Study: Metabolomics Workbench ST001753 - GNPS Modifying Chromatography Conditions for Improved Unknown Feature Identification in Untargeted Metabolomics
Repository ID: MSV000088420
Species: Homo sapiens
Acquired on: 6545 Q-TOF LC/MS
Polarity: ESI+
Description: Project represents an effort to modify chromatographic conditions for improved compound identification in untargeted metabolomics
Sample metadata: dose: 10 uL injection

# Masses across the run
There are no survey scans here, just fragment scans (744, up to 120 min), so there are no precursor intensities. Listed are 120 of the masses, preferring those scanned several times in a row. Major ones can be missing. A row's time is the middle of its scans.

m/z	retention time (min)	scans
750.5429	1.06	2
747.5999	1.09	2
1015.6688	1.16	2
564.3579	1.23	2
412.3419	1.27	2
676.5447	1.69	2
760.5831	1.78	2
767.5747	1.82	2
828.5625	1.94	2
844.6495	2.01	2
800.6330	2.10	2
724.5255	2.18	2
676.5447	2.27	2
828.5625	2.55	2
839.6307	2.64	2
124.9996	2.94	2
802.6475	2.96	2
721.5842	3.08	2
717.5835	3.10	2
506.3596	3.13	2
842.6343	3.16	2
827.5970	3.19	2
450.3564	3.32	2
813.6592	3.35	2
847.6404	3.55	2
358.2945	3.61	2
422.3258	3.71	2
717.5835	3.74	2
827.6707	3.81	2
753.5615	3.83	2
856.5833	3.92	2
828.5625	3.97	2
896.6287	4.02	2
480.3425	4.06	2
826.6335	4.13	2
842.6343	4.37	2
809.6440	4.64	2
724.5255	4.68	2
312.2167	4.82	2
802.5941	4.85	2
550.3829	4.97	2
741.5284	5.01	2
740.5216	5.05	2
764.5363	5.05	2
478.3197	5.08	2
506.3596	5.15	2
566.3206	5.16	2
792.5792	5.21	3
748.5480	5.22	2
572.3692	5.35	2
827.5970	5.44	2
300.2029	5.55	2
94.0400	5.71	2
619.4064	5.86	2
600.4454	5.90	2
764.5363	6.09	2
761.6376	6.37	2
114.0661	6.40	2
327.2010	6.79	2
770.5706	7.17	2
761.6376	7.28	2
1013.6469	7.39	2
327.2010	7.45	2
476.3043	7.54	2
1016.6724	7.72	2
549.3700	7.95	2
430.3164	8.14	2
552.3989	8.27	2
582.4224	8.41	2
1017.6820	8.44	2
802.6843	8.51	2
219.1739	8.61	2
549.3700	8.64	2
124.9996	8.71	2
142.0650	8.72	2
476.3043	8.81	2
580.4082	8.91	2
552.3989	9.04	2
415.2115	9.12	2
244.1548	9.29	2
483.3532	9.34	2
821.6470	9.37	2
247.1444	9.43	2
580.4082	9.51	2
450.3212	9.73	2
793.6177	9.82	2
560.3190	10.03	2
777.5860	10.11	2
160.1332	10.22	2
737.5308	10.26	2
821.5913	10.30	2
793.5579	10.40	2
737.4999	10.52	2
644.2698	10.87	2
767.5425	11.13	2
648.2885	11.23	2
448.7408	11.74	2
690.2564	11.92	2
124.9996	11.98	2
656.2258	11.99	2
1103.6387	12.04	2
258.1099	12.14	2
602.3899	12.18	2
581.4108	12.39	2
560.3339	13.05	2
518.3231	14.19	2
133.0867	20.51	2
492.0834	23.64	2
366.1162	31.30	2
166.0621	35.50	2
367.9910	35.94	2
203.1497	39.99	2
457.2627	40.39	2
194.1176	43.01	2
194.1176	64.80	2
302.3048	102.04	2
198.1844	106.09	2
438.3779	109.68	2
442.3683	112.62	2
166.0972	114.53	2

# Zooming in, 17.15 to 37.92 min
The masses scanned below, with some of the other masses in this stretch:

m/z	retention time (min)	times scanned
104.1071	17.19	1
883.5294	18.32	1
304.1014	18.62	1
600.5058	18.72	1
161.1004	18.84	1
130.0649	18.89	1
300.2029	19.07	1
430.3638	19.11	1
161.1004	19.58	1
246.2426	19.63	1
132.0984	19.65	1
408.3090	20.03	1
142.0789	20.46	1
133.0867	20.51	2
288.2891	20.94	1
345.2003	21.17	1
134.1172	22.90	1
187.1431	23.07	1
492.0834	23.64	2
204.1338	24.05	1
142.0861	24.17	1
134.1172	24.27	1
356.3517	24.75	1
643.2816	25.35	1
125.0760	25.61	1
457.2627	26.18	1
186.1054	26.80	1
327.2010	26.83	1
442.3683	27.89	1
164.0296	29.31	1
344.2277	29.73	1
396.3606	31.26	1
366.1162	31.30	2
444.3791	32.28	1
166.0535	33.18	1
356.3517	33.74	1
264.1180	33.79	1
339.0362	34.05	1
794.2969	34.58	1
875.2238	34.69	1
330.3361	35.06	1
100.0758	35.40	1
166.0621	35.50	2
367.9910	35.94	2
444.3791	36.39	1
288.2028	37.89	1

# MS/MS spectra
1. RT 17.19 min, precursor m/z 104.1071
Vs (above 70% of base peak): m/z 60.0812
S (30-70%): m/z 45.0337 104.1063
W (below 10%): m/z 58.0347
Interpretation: Composition C5H14NO+; not identified further. Class: Organonitrogen compounds.
Assigned peaks:
  45.0337 C2H5O+ (C3H9N lost)
  60.0812 C3H10N+ (C2H4O lost)
  104.1063 C5H14NO+ precursor

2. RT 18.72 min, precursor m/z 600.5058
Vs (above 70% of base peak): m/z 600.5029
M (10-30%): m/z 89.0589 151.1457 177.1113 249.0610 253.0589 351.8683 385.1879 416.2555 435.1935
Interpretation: Fragments with one fitting formula: 89.0589 C4H9O2+. Commonly read as 89.0589 (polyethylene glycol unit), though other structures fit. No confident formula. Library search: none.

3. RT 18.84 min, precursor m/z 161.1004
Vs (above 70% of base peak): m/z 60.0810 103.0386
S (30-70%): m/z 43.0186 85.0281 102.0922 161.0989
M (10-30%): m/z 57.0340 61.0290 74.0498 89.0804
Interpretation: Fragments with one fitting formula: 57.0340 C3H5O+, 43.0186 C2H3O+. No confident formula. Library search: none.

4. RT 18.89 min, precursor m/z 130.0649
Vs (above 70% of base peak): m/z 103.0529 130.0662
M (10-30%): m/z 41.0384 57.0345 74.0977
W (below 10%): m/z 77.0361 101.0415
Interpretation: Composition C9H8N+; not identified further.
Assigned peaks:
  41.0384 C3H5+ (C6H3N lost)
  103.0529 C8H7+ (HCN lost)
  130.0662 C9H8N+ precursor

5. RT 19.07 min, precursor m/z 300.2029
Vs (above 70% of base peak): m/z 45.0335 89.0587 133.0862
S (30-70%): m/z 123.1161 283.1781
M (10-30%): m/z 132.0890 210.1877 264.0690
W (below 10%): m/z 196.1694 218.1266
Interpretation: Likely Hexaethylene glycol, OCCOCCOCCOCCOCCOCCO (C12H26O7, [M+NH4]+).
Candidates for C12H26O7 [M+NH4]+, with the chance of each:
  Hexaethylene glycol, OCCOCCOCCOCCOCCOCCO: 87%
  something else: 13%
Assigned peaks:
  45.0335 C2H5O+
  89.0587 C4H9O2+
  123.1161 C9H15+
  133.0862 C6H13O3+

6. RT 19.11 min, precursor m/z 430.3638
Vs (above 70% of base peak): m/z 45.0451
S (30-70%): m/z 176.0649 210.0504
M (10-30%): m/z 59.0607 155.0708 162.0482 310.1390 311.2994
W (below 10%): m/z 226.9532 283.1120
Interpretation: Fragments with one fitting formula: 155.0708 C8H11O3+, 59.0607 C2H7N2+. No confident formula. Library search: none.

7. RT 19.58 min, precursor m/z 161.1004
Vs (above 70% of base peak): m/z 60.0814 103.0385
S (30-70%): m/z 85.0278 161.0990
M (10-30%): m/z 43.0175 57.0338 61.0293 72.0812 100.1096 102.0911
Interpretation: Fragments with one fitting formula: 57.0338 C3H5O+, 43.0175 C2H3O+. No confident formula. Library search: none.

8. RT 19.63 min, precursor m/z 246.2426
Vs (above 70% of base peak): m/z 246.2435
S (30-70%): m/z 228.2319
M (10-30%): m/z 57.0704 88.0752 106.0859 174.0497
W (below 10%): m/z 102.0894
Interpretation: Composition C14H32NO2+; not identified further.
Assigned peaks:
  57.0704 C4H9+ (C10H23NO2 lost)
  228.2319 C14H30NO+ (H2O lost)
  246.2435 C14H32NO2+ precursor

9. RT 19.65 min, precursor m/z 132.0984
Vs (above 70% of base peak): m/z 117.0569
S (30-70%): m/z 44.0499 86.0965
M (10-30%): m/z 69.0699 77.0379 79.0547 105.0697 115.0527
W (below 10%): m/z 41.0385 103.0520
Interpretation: No confident formula. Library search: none.

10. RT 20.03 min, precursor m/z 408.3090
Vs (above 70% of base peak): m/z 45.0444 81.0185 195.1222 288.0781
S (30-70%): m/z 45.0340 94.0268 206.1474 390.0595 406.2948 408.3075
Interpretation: Fragments with one fitting formula: 45.0340 C2H5O+. No confident formula. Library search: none.

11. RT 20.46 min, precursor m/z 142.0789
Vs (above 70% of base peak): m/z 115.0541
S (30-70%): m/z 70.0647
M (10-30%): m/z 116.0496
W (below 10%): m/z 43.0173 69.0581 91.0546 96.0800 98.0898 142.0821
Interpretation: Fragments with one fitting formula: 115.0541 C9H7+. No confident formula. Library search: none.

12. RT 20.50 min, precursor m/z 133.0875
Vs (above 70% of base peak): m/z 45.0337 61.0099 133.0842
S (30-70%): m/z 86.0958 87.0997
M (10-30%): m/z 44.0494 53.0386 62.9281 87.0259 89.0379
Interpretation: Fragments with one fitting formula: 89.0379 C7H5+, 45.0337 C2H5O+. No confident formula. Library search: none.

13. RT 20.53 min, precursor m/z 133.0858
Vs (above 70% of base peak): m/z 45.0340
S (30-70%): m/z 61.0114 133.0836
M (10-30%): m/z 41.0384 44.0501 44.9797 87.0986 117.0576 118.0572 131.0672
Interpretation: Fragments with one fitting formula: 45.0340 C2H5O+, 41.0384 C3H5+. No confident formula. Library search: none.

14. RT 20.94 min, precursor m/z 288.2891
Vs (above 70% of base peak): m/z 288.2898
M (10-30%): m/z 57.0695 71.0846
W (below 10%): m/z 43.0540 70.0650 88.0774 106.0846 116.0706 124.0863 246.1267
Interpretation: Composition C17H38NO2+; not identified further.
Assigned peaks:
  43.0540 C3H7+
  57.0695 C4H9+
  71.0846 C5H11+
  288.2898 C17H38NO2+ precursor

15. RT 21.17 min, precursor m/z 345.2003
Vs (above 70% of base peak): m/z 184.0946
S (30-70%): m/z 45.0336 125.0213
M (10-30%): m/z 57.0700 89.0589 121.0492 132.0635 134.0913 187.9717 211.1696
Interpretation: Fragments with one fitting formula: 89.0589 C4H9O2+, 57.0700 C4H9+, 45.0336 C2H5O+. Commonly read as 89.0589 (polyethylene glycol unit), though other structures fit. No confident formula. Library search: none.

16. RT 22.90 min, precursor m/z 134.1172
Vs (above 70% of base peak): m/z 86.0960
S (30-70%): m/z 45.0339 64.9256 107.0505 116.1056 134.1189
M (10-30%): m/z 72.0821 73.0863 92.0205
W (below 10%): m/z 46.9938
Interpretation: Likely formula C6H15NO2 ([M+H]+, ion C6H16NO2+).

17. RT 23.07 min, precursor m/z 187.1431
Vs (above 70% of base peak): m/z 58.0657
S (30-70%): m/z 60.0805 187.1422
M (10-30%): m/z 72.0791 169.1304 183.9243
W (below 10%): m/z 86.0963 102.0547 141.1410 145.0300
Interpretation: Likely formula C9H18N2O2 ([M+H]+, ion C9H19N2O2+).
Assigned peaks:
  58.0657 C3H8N+ (C6H11NO2 lost)
  60.0805 C3H10N+ (C6H9NO2 lost)
  86.0963 C5H12N+ (C4H7NO2 lost)
  102.0547 C4H8NO2+ (C5H11N lost)
  187.1422 C9H19N2O2+ precursor

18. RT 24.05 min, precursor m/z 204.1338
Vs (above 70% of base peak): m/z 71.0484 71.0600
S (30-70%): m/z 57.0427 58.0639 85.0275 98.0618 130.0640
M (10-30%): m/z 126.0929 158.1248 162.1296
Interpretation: Fragments with one fitting formula: 71.0600 C3H7N2+, 58.0639 C3H8N+. No confident formula. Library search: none.

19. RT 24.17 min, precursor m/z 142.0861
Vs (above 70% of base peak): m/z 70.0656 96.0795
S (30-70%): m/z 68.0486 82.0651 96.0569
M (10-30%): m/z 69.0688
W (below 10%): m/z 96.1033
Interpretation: Composition C7H12NO2+; not identified further.
Assigned peaks:
  68.0486 C4H6N+ (C3H6O2 lost)
  69.0688 C5H9+ (C2H3NO2 lost)
  70.0656 C4H8N+ (C3H4O2 lost)
  82.0651 C5H8N+ (C2H4O2 lost)
  96.0795 C6H10N+ (CH2O2 lost)

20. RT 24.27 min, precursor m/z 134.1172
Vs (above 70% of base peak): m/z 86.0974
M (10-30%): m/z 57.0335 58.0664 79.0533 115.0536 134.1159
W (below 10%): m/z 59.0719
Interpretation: Likely formula C6H15NO2 ([M+H]+, ion C6H16NO2+).
Assigned peaks:
  57.0335 C3H5O+
  86.0974 C5H12N+ (CH4O2 lost)
  134.1159 C6H16NO2+ precursor

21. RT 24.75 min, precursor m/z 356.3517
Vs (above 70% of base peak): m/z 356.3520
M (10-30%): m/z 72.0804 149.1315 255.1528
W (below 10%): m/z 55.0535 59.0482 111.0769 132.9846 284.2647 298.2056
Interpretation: Tentative composition C22H46NO2+.

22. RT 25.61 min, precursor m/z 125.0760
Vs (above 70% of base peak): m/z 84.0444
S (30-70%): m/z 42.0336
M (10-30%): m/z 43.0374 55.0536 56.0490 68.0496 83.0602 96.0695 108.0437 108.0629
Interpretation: No confident formula. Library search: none.

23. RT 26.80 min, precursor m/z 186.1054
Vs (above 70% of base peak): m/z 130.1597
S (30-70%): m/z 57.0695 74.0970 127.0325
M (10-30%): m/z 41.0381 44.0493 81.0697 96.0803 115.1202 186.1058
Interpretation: Tentative composition C8H16N3S+.
Candidates for C8H16N3S [M]+, with the chance of each:
  C[N+](C)(C)CCc1c[nH]c(=S)[nH]1: 19%
  C[N+](C)(C)CCn1cc[nH]c1=S (in silico): 3%
  something else: 78%
Assigned peaks:
  41.0381 C3H5+ (C5H11N3S lost)
  44.0493 C2H6N+ (C6H10N2S lost)
  57.0695 C4H9+ (C4H7N3S lost)
  74.0970 C4H12N+ (C4H4N2S lost)
  81.0697 C6H9+ (C2H7N3S lost)
  96.0803 C6H10N+ (C2H6N2S lost)
  127.0325 C5H7N2S+ (C3H9N lost)
  186.1058 C8H16N3S+ precursor

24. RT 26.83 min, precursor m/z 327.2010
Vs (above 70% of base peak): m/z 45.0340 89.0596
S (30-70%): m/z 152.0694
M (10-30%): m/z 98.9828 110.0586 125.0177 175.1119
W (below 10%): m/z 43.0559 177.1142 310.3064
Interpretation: Tentatively heptaethylene glycol, OCCOCCOCCOCCOCCOCCOCCO (C14H30O8, [M+H]+). Another ion of the same compound would help confirm this.
Assigned peaks:
  45.0340 C2H5O+
  89.0596 C4H9O2+
  175.1119 C12H15O+

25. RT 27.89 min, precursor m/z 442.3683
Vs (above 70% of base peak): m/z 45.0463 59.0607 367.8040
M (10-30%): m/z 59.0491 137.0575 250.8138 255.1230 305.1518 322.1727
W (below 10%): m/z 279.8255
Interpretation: Fragments with one fitting formula: 59.0607 C2H7N2+, 59.0491 C3H7O+. No confident formula. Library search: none.

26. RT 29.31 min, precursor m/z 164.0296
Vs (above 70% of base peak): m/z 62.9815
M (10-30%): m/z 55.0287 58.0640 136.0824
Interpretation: No confident formula. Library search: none.

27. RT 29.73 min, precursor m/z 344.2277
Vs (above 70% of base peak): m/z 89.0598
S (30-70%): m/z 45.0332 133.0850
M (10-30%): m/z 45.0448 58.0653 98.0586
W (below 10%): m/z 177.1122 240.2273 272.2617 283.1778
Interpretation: C14H30O8, seen as [M+NH4]+; assigned to heptaethylene glycol, OCCOCCOCCOCCOCCOCCOCCO. Class: Organooxygen compounds.
Candidates for C14H30O8 [M+NH4]+, with the chance of each:
  heptaethylene glycol, OCCOCCOCCOCCOCCOCCOCCO: 94%
  something else: 6%
Assigned peaks:
  45.0332 C2H5O+
  89.0598 C4H9O2+
  133.0850 C6H13O3+
  177.1122 C8H17O4+

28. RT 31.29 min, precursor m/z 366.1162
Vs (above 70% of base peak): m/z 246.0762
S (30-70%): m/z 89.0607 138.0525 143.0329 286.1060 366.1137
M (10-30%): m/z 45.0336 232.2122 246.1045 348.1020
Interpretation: Composition C15H21NNaO8+; not identified further. A better scan would help confirm this.
Assigned peaks:
  45.0336 C2H5O+
  89.0607 C4H9O2+
  138.0525 C5H9NNaO2+
  143.0329 C6H7O4+
  246.0762 C13H12NO4+
  286.1060 C14H17NNaO4+ (CH4O4 lost)
  366.1137 C15H21NNaO8+ precursor

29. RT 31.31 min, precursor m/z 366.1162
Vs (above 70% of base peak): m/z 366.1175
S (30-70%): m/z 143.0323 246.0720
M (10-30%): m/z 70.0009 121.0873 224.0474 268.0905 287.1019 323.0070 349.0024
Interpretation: Composition C15H21NNaO8+; not identified further. A better scan would help confirm this.

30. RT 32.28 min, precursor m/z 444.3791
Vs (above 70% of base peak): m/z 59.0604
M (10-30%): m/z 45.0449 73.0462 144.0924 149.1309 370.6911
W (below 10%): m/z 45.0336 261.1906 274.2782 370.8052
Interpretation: Fragments with one fitting formula: 59.0604 C2H7N2+, 45.0336 C2H5O+. No confident formula. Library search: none.

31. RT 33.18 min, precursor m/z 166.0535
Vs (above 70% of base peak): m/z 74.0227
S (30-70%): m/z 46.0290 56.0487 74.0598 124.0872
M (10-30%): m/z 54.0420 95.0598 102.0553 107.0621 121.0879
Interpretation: Tentatively Methionine sulfoxide, C[S+]([O-])CCC(N)C(=O)O or a related isomer (C5H11NO3S, [M+H]+).
Candidates, with the chance of each:
  Methionine sulfoxide, C[S+]([O-])CCC(N)C(=O)O as [M+H]+: 39%
  2-amino-4-[hydroxy(methyl)sulfonio]butanoate, C[S+](O)CCC(N)C(=O)O as [M]+: 15%
  2-amino-4-methylsulfanyloxybutanoic acid, CSOCCC(N)C(=O)O as [M+H]+: 3%
  something else: 43%
Assigned peaks:
  46.0290 CH4NO+ (C4H8O2S lost)
  56.0487 C3H6N+ (C2H6O3S lost)
  74.0227 C2H4NO2+ (C3H8OS lost)
  74.0598 C3H8NO+ (C2H4O2S lost)
  102.0553 C4H8NO2+ (CH4OS lost)

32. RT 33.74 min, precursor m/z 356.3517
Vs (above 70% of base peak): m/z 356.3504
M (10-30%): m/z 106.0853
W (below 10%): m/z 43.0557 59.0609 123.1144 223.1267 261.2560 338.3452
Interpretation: Composition C22H46NO2+; not identified further.

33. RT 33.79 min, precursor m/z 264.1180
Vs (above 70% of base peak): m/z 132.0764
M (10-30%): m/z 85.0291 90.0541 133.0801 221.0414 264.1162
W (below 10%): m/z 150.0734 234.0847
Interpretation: Tentatively Creatine riboside, CN(CC(=O)O)C(N)=NC1OC(CO)C(O)C1O (C9H17N3O6, [M+H]+). Class: Carboxylic acids and derivatives.
Candidates for C9H17N3O6 [M+H]+, with the chance of each:
  Creatine riboside, CN(CC(=O)O)C(N)=NC1OC(CO)C(O)C1O: 67%
  something else: 33%
Assigned peaks:
  85.0291 C4H5O2+ (C5H13N3O4 lost)
  90.0541 C3H8NO2+ (C6H10N2O4 lost)
  132.0764 C4H10N3O2+ (C5H8O4 lost)
  264.1162 C9H18N3O6+ precursor

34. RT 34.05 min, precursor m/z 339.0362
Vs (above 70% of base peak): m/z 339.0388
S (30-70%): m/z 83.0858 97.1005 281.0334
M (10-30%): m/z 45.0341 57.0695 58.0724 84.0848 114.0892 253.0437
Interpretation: Fragments with one fitting formula: 97.1005 C7H13+, 83.0858 C6H11+, 57.0695 C4H9+, 45.0341 C2H5O+. No confident formula. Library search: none.

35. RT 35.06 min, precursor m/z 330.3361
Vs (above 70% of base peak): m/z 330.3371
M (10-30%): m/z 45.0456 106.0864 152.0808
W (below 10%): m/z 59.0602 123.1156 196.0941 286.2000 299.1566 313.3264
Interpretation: Fragments with one fitting formula: 106.0864 C4H12NO2+, 59.0602 C2H7N2+. No confident formula. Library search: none.

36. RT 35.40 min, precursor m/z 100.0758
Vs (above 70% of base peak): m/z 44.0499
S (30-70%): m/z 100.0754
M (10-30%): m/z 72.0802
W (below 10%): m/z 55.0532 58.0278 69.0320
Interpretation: Likely formula C5H9NO ([M+H]+, ion C5H10NO+).
Assigned peaks:
  44.0499 C2H6N+ (C3H4O lost)
  55.0532 C4H7+ (CH3NO lost)
  58.0278 C2H4NO+ (C3H6 lost)
  72.0802 C4H10N+ (CO lost)
  100.0754 C5H10NO+ precursor

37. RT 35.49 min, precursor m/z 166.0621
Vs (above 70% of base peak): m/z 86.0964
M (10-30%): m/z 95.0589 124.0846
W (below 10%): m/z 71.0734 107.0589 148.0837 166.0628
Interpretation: Neutral losses: HPO3 to 86.0964. Fragments with one fitting formula: 86.0964 C5H12N+. Commonly read as 86.0964 (leucine or isoleucine immonium), though other structures fit. Formula candidates: C5H13NO3P+, score 0.20. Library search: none.

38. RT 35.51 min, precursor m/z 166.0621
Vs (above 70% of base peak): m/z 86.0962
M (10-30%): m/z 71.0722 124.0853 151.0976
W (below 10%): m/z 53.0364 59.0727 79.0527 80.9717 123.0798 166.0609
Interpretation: Tentative composition C5H13NO3P+. Another ion of the same compound would help confirm this.
Assigned peaks:
  86.0962 C5H12N+ (HPO3 lost)
  166.0609 C5H13NO3P+ precursor

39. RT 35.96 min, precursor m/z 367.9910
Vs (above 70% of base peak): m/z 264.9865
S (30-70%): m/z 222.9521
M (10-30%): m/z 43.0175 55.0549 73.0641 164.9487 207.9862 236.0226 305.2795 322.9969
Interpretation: Fragments with one fitting formula: 55.0549 C4H7+, 43.0175 C2H3O+. No confident formula. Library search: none.

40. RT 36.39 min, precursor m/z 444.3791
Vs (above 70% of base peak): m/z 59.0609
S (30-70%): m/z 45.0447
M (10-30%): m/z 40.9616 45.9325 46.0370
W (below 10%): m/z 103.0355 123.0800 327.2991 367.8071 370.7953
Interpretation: Fragments with one fitting formula: 59.0609 C2H7N2+. Formula candidates: C24H50N3O4+, score 0.09. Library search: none.

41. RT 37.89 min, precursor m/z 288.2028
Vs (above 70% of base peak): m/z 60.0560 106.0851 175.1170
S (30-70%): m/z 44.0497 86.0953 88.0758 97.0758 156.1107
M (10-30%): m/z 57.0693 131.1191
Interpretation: Likely formula C12H25N5O3 ([M+H]+, ion C12H26N5O3+). Class: Carboxylic acids and derivatives.
Candidates for C12H25N5O3 [M+H]+, with the chance of each:
  isoleucylarginine, CCC(C)C(N)C(=O)NC(CCCN=C(N)N)C(=O)O: 15%
  LR dipeptide, CC(C)CC(N)C(=O)NC(CCCN=C(N)N)C(=O)O: 13%
  Arginylleucine, CC(C)CC(NC(=O)C(N)CCCNC(=N)N)C(=O)O: 3%
  something else: 69%
Assigned peaks:
  44.0497 C2H6N+
  57.0693 C4H9+
  86.0953 C5H12N+
  88.0758 C4H10NO+
  97.0758 C5H9N2+ (C7H17N3O3 lost)

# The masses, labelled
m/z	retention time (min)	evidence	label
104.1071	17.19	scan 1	C5H14NO+
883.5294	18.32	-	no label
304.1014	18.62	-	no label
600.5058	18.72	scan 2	no label
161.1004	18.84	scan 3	no label
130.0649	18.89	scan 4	C9H8N+
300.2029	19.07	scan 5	likely Hexaethylene glycol, C12H26O7 [M+NH4]+, usually a lab contaminant
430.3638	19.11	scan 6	no label
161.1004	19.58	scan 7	no label
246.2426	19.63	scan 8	C14H32NO2+
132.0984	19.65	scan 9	no label
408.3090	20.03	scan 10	no label
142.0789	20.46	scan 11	no label
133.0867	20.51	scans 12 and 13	no label
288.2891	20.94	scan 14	C17H38NO2+
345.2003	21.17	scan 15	no label
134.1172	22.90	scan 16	probably C6H15NO2 [M+H]+
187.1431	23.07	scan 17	probably C9H18N2O2 [M+H]+
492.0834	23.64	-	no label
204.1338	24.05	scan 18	no label
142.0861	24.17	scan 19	C7H12NO2+
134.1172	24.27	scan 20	probably C6H15NO2 [M+H]+
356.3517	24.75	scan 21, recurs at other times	tentatively C22H46NO2+ (perhaps background, or a peak's tail)
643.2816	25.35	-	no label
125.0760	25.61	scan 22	no label
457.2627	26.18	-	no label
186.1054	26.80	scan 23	tentatively C8H16N3S+
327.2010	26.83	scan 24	tentatively heptaethylene glycol, C14H30O8 [M+H]+, usually a lab contaminant
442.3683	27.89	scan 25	no label
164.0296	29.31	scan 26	no label
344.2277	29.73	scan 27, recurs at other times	heptaethylene glycol, C14H30O8 [M+NH4]+, usually a lab contaminant (perhaps background, or a peak's tail)
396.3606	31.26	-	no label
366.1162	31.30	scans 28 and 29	probably C15H21NNaO8+
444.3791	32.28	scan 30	no label
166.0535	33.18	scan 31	tentatively Methionine sulfoxide or an isomer, C5H11NO3S [M+H]+
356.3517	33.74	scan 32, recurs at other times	probably C22H46NO2+ (perhaps background, or a peak's tail)
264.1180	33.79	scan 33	tentatively Creatine riboside, C9H17N3O6 [M+H]+
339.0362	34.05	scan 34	no label
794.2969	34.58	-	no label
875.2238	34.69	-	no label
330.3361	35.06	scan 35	no label
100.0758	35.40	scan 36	probably C5H9NO [M+H]+
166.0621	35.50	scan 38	tentatively C5H13NO3P+
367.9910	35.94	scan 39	no label
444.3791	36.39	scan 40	no label
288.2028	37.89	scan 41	probably C12H25N5O3 [M+H]+